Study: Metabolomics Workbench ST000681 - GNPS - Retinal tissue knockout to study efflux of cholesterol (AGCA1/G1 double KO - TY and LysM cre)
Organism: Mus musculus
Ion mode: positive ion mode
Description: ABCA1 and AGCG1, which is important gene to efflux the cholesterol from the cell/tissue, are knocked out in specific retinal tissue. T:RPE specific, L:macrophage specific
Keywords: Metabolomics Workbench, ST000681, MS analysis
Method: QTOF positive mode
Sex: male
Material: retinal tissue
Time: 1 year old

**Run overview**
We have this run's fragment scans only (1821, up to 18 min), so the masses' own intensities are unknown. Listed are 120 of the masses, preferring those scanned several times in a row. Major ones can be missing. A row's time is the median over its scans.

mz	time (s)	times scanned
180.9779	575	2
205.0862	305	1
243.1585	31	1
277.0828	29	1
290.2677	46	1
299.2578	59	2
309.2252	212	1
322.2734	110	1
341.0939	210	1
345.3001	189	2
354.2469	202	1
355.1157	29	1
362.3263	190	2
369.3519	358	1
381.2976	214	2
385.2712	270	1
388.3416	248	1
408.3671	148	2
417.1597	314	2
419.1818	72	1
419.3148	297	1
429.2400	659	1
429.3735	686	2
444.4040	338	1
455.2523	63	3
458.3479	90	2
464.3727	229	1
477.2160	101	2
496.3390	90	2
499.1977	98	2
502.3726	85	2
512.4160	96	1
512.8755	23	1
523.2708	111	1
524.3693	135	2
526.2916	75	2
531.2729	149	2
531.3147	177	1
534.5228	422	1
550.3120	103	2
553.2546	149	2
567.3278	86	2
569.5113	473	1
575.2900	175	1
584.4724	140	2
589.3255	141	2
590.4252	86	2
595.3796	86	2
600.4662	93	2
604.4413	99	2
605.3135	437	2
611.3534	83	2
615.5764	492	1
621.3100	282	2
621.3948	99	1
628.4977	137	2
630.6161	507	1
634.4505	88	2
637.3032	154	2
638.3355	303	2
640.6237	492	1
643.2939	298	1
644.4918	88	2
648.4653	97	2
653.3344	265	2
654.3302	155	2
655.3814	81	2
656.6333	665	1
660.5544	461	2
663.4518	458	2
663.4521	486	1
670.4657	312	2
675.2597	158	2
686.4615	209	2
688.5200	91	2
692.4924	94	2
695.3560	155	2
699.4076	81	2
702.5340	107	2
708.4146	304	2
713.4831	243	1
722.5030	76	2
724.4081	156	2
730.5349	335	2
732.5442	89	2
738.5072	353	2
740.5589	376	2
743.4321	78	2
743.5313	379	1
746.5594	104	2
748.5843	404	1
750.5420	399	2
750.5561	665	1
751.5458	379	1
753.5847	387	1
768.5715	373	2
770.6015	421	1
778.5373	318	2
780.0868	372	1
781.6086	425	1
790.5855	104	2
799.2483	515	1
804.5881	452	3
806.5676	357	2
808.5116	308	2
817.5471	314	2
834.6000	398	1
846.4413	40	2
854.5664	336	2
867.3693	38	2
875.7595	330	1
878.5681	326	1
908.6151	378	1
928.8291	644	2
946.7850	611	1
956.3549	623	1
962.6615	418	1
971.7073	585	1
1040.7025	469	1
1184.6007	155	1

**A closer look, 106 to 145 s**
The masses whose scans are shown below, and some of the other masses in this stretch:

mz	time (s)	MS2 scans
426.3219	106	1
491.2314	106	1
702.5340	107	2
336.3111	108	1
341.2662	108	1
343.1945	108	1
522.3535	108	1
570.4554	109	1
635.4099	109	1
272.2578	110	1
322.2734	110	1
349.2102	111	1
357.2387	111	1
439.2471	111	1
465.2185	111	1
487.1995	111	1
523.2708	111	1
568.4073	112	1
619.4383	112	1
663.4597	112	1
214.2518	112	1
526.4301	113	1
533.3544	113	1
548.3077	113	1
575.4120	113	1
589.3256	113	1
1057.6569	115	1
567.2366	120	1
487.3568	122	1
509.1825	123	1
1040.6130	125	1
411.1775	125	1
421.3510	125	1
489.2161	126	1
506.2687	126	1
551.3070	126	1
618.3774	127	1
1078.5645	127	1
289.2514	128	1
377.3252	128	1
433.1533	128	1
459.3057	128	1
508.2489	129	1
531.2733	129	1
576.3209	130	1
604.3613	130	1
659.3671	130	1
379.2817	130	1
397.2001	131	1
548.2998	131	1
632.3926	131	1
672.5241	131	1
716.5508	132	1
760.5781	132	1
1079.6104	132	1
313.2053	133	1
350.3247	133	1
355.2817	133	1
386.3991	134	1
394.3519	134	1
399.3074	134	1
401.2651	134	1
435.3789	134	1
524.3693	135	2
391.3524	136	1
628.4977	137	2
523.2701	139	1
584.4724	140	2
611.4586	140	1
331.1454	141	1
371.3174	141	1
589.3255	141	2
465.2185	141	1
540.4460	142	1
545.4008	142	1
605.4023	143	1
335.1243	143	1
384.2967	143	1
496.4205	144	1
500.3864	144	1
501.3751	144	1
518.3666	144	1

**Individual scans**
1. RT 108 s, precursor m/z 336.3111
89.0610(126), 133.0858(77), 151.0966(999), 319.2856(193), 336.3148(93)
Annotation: Likely Triethylene Glycol Monododecyl Ether, CCCCCCCCCCCCOCCOCCOCCO or a close isomer (C18H38O4, [M+NH4]+). Class: Organooxygen compounds.
Peak assignments: 151.0966 = C6H15O4+ | 319.2856 = C18H39O4+ | 336.3148 = C18H42NO4+ precursor

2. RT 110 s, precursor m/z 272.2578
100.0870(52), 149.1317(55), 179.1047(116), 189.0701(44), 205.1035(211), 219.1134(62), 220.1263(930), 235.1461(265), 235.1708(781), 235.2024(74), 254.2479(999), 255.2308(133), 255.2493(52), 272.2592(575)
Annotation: Ion formula C16H34NO2+; adduct and structure open. Much of the strong signal is not assigned to this ion.

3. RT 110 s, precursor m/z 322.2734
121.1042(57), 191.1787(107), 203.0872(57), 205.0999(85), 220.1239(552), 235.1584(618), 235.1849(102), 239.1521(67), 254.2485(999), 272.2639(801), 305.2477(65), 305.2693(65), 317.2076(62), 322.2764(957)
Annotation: Ion formula C20H36NO2+; adduct and structure open.

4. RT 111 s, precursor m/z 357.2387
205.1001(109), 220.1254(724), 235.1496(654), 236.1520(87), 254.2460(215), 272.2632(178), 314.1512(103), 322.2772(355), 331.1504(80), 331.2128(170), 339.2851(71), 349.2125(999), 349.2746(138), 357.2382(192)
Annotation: Elutes with scan 1, and the two masses fit one molecule, C18H38O4, as [M+NH4]+ there and [M+K]+ here. That would make the ion C18H38KO4+.

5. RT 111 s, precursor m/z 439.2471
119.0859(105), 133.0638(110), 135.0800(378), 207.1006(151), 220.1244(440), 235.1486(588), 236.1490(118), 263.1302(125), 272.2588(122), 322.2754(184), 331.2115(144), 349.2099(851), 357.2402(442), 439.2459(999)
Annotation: The ion at 220.1244 would be the monomer if this is a proton-bound dimer. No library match. No formula scored well. Low-mass fragments fit 119.0859 C9H11+.

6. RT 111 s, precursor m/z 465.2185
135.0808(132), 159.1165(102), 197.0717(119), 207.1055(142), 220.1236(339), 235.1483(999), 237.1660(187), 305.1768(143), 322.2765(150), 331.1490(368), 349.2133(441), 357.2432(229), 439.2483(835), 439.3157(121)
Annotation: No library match. No formula scored well. Low-mass fragments fit 159.1165 C12H15+.

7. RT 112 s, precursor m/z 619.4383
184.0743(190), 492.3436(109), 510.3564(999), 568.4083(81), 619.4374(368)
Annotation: Ion formula probably C31H64NaO10+. This ion alone may not settle the call. Much of the strong signal is not assigned to this ion.

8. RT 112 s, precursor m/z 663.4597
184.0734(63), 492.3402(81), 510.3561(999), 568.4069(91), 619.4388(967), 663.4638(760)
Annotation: Ion formula probably C33H68NaO11+. This ion alone may not settle the call.

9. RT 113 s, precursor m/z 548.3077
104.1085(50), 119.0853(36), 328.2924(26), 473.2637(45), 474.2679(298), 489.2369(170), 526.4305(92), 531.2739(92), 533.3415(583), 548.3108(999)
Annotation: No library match. No formula scored well. Losses from the precursor: C3H9N to 489.2369. Low-mass fragments fit 119.0853 C9H11+.

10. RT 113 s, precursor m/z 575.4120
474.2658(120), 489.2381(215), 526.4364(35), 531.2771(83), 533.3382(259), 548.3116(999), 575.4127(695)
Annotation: Ion formula probably C29H60NaO9+. This ion alone may not settle the call. Much of the strong signal is not assigned to this ion.

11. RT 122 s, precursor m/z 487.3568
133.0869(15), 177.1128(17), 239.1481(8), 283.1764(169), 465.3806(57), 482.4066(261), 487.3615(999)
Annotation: Ion formula probably C25H52NaO7+.

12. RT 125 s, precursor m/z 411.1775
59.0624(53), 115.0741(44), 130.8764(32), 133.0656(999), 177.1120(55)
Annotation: Ion formula probably C22H28NaO6+.
Peak assignments: 133.0656 = C9H9O+

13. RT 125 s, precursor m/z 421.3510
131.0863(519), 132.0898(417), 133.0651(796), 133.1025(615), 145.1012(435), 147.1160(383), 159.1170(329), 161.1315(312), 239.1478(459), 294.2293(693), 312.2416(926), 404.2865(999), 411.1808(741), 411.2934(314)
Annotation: Ion formula probably C23H49O6+. A better scan would help confirm this.

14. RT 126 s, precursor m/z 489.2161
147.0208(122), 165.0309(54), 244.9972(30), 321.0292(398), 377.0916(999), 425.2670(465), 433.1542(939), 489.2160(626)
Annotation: Ion formula probably C23H39O7P2+. This ion alone may not settle the call.
Peak assignments: 147.0208 = C5H8O3P+ | 165.0309 = C5H10O4P+ | 321.0292 = C11H15O7P2+ | 377.0916 = C15H23O7P2+ | 433.1542 = C19H31O7P2+ | 489.2160 = C23H39O7P2+ precursor

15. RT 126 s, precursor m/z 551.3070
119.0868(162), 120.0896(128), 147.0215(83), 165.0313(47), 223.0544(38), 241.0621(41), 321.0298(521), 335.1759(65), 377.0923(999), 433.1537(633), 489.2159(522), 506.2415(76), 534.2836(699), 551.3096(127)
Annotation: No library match. No formula scored well. Losses from the precursor: NH3 to 534.2836. Low-mass fragments fit 119.0868 C9H11+.

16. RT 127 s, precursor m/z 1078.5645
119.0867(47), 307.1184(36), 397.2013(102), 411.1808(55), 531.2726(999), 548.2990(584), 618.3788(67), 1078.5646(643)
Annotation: Ion formula probably C66H80NO12+. This ion alone may not settle the call. Much of the strong signal is not assigned to this ion.

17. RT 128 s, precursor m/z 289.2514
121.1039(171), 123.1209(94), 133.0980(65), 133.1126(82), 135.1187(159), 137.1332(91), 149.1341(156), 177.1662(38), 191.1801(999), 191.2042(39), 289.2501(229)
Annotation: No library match. Candidate ion formulas, none certain: C20H33O+, score 0.51. If C20H33O+: assigned product ions: 191.1801 C14H23+, 137.1332 C10H17+.

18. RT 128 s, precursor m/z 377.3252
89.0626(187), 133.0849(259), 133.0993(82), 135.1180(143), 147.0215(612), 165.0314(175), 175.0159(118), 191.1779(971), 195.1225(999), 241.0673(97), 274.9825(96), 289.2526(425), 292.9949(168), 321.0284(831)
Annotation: Ion formula probably C21H45O5+. A better scan would help confirm this.

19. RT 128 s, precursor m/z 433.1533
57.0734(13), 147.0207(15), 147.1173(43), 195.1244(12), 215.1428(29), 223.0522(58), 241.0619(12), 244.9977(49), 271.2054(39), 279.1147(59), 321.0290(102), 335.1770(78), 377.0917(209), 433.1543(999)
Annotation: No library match. No formula scored well. Losses from the precursor: C4H8 to 377.0917, H3PO4 to 335.1770. Low-mass fragments fit 147.1173 C11H15+.

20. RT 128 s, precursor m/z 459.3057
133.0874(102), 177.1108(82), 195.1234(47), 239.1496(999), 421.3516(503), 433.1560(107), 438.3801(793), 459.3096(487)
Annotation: Ion formula probably C23H48KO6+. This ion alone may not settle the call.

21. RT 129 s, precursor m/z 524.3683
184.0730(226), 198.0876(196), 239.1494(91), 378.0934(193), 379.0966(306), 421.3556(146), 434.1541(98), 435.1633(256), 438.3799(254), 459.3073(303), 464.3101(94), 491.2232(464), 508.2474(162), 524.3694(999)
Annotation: Ion formula probably C26H55NO7P+.

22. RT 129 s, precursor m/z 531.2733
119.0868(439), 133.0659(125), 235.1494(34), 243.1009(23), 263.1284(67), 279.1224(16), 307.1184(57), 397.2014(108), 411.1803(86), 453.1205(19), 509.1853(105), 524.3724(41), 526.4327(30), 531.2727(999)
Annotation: Ion formula probably C33H39O6+. This ion alone may not settle the call.
Peak assignments: 119.0868 = C9H11+ | 133.0659 = C9H9O+ | 235.1494 = C18H19+ | 243.1009 = C15H15O3+ | 263.1284 = C15H19O4+ | 307.1184 = C16H19O6+ | 397.2014 = C24H29O5+ | 411.1803 = C24H27O6+ | 531.2727 = C33H39O6+ precursor

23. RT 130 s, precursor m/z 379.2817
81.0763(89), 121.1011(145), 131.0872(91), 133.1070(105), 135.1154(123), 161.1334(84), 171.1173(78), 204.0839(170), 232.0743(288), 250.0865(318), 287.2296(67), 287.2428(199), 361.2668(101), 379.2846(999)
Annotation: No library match. No formula scored well. Low-mass fragments fit 171.1173 C13H15+, 161.1334 C12H17+, 121.1011 C9H13+.

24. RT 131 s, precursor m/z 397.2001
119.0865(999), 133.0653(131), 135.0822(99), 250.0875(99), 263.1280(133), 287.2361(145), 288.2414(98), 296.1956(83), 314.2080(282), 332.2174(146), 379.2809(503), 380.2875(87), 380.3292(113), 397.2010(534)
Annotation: Ion formula probably C24H29O5+.
Peak assignments: 119.0865 = C9H11+ | 133.0653 = C9H9O+ | 263.1280 = C15H19O4+ | 397.2010 = C24H29O5+ precursor

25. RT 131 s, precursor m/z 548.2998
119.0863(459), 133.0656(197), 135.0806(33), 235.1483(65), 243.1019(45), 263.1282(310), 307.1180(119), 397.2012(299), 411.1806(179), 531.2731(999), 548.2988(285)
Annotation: Likely formula C33H38O6 ([M+NH4]+, ion C33H42NO6+).
Peak assignments: 119.0863 = C9H11+ | 133.0656 = C9H9O+ | 235.1483 = C18H19+ | 243.1019 = C15H15O3+ | 263.1282 = C15H19O4+ | 307.1180 = C16H19O6+ | 397.2012 = C24H29O5+ | 411.1806 = C24H27O6+ | 531.2731 = C33H39O6+ | 548.2988 = C33H42NO6+ precursor

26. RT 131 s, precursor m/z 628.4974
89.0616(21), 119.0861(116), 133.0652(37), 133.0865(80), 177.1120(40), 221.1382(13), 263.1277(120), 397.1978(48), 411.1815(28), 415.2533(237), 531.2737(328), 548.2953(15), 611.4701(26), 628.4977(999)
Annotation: Likely formula C32H66O10 ([M+NH4]+, ion C32H70NO10+).
Peak assignments: 119.0861 = C9H11+ | 133.0652 = C9H9O+ | 133.0865 = C6H13O3+ | 177.1120 = C8H17O4+ | 263.1277 = C15H19O4+ | 415.2533 = C18H39O10+ | 628.4977 = C32H70NO10+ precursor
Structure candidates for C32H66O10 [M+NH4]+, most likely first: CCCCCCCCCCCCCCOCCOCCOCCOCCOCCOCCOCCOCCOCCO, p=0.21 | CCCCCCCCCCCCC(C)OCCOCCOCCOCCOCCOCCOCCOCCOCCO (in silico), p=0.03 | none of these, p=0.76

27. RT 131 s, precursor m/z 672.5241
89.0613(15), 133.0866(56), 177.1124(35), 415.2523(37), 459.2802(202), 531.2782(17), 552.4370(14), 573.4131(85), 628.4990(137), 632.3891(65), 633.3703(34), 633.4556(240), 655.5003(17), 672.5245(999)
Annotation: Ion formula probably C34H74NO11+. This spectrum alone may not be enough to confirm it.

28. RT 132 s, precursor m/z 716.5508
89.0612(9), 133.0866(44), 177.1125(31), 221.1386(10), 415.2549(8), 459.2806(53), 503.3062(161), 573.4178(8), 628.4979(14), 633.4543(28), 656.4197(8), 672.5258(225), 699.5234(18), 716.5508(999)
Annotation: Ion formula probably C36H78NO12+.
Peak assignments: 133.0866 = C6H13O3+ | 177.1125 = C8H17O4+ | 221.1386 = C10H21O5+ | 459.2806 = C20H43O11+ | 503.3062 = C22H47O12+ | 699.5234 = C36H75O12+ | 716.5508 = C36H78NO12+ precursor

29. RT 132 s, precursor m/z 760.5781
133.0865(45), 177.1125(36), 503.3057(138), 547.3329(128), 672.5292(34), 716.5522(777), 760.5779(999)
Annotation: Ion formula probably C38H82NO13+. A better scan would help confirm this.

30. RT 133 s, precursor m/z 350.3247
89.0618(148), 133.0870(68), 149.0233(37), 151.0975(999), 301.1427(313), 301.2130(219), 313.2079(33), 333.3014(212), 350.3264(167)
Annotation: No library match. No formula scored well. Losses from the precursor: NH3 to 333.3014. Low-mass fragments fit 133.0870 C6H13O3+.

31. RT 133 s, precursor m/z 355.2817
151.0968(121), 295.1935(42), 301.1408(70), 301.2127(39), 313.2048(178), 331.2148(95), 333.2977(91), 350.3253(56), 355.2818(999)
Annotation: Ion formula probably C19H40NaO4+.

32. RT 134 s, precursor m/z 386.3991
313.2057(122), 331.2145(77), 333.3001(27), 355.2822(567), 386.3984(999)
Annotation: Ion formula probably C24H52NO2+. A better scan would help confirm this.

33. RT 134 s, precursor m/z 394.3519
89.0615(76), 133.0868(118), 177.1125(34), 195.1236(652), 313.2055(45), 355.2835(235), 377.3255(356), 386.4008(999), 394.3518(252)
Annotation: Ion formula C21H48NO5+; adduct and structure open.

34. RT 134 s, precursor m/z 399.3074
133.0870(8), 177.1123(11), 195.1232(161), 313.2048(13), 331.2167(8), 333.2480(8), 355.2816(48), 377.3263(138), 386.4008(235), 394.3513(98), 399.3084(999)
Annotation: Ion formula C21H44NaO5+; adduct and structure open. This ion alone may not settle the call.

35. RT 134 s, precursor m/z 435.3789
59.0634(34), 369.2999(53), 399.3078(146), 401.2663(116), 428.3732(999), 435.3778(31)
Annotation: Ion formula C23H51N2O5+; adduct and structure open. This ion alone may not settle the call. Much of the strong signal is not assigned to this ion.

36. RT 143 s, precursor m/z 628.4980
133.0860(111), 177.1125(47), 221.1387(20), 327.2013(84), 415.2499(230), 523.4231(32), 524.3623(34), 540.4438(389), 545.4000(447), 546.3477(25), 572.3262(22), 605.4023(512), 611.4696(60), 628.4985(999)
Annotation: Likely formula C32H66O10 ([M+NH4]+, ion C32H70NO10+).

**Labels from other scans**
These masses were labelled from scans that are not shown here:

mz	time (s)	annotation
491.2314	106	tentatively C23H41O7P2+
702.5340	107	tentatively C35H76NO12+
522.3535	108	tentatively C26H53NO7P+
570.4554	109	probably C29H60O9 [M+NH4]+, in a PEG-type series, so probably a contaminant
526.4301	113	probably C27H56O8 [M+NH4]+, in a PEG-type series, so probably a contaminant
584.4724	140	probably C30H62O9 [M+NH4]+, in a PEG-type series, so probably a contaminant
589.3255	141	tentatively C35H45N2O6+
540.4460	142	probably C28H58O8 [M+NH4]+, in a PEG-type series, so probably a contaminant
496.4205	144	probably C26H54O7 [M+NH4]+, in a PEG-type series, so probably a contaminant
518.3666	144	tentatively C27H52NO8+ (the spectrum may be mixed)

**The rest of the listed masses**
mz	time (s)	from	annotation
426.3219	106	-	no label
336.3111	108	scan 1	likely Triethylene Glycol Monododecyl Ether or an isomer, C18H38O4 [M+NH4]+, usually a lab contaminant
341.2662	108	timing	probably [M+Na]+ of the molecule that gives 336.3111 (likely Triethylene Glycol Monododecyl Ether or an isomer), usually a lab contaminant
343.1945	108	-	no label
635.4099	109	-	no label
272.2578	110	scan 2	probably C16H34NO2+ (the spectrum may be mixed)
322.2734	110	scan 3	probably C20H36NO2+
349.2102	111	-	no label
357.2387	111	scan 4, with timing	probably [M+K]+ of the molecule that gives 336.3111 (likely Triethylene Glycol Monododecyl Ether or an isomer), usually a lab contaminant
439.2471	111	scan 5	no label
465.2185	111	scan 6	no label
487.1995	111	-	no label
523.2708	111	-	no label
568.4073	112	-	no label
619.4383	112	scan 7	tentatively C31H64NaO10+ (the spectrum may be mixed)
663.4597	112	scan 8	tentatively C33H68NaO11+
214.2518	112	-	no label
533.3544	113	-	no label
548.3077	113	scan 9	no label
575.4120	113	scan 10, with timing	probably [M+Na]+ of the molecule that gives 570.4554 (C29H60O9), in a PEG-type series, so probably a contaminant
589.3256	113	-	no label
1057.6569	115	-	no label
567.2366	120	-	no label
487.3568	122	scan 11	tentatively C25H52NaO7+
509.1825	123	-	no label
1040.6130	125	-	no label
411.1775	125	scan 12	tentatively C22H28NaO6+
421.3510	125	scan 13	tentatively C23H49O6+
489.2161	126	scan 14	tentatively C23H39O7P2+
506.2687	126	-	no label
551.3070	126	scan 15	no label
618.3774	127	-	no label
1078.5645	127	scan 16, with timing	probably [2M+NH4]+ of the molecule that gives 548.2998 (C33H38O6)
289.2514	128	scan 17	no label
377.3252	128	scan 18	tentatively C21H45O5+
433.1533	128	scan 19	no label
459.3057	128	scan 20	tentatively C23H48KO6+
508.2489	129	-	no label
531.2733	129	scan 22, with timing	probably [M+H]+ of the molecule that gives 548.2998 (C33H38O6)
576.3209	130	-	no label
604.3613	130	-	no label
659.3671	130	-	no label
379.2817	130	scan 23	no label
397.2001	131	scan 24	tentatively C24H29O5+
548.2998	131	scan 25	probably C33H38O6 [M+NH4]+
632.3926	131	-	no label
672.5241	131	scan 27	tentatively C34H74NO11+, in a PEG-type series, so probably a contaminant
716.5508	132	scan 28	tentatively C36H78NO12+, in a PEG-type series, so probably a contaminant
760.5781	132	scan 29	tentatively C38H82NO13+, in a PEG-type series, so probably a contaminant
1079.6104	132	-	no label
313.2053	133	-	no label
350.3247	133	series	probably a PEG-type polymer or detergent, in a series 44.026 Da apart in neutral mass
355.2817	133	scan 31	tentatively C19H40NaO4+
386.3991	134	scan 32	tentatively C24H52NO2+
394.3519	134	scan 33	probably C21H48NO5+, in a PEG-type series, so probably a contaminant
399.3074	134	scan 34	probably C21H44NaO5+
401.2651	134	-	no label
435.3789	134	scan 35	probably C23H51N2O5+ (the spectrum may be mixed)
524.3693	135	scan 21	tentatively C26H55NO7P+
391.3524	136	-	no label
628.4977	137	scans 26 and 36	probably C32H66O10 [M+NH4]+, in a PEG-type series, so probably a contaminant
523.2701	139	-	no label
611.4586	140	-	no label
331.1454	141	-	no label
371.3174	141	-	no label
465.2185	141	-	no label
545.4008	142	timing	probably [M+Na]+ of the molecule that gives 540.4460 (C28H58O8), in a PEG-type series, so probably a contaminant
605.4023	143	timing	probably [M+K]+ of the molecule that gives 584.4724 (C30H62O9), in a PEG-type series, so probably a contaminant
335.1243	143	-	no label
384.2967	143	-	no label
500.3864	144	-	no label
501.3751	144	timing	probably [M+Na]+ of the molecule that gives 496.4205 (C26H54O7), in a PEG-type series, so probably a contaminant

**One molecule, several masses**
- At 108 s, 3 masses probably come from one molecule, likely Triethylene Glycol Monododecyl Ether or an isomer (C18H38O4), usually a lab contaminant: 336.3111 [M+NH4]+, 341.2662 [M+Na]+ and 357.2387 [M+K]+.
- At 109 s, 2 masses probably come from one molecule, C29H60O9, in a PEG-type series, so probably a contaminant: 570.4554 [M+NH4]+ and 575.4120 [M+Na]+.
- At 131 s, 3 masses probably come from one molecule, C33H38O6: 548.2998 [M+NH4]+, 531.2733 [M+H]+ and 1078.5645 [2M+NH4]+.
- At 140 s, 2 masses probably come from one molecule, C30H62O9, in a PEG-type series, so probably a contaminant: 584.4724 [M+NH4]+ and 605.4023 [M+K]+.
- At 142 s, 2 masses probably come from one molecule, C28H58O8, in a PEG-type series, so probably a contaminant: 540.4460 [M+NH4]+ and 545.4008 [M+Na]+.
- At 144 s, 2 masses probably come from one molecule, C26H54O7, in a PEG-type series, so probably a contaminant: 496.4205 [M+NH4]+ and 501.3751 [M+Na]+.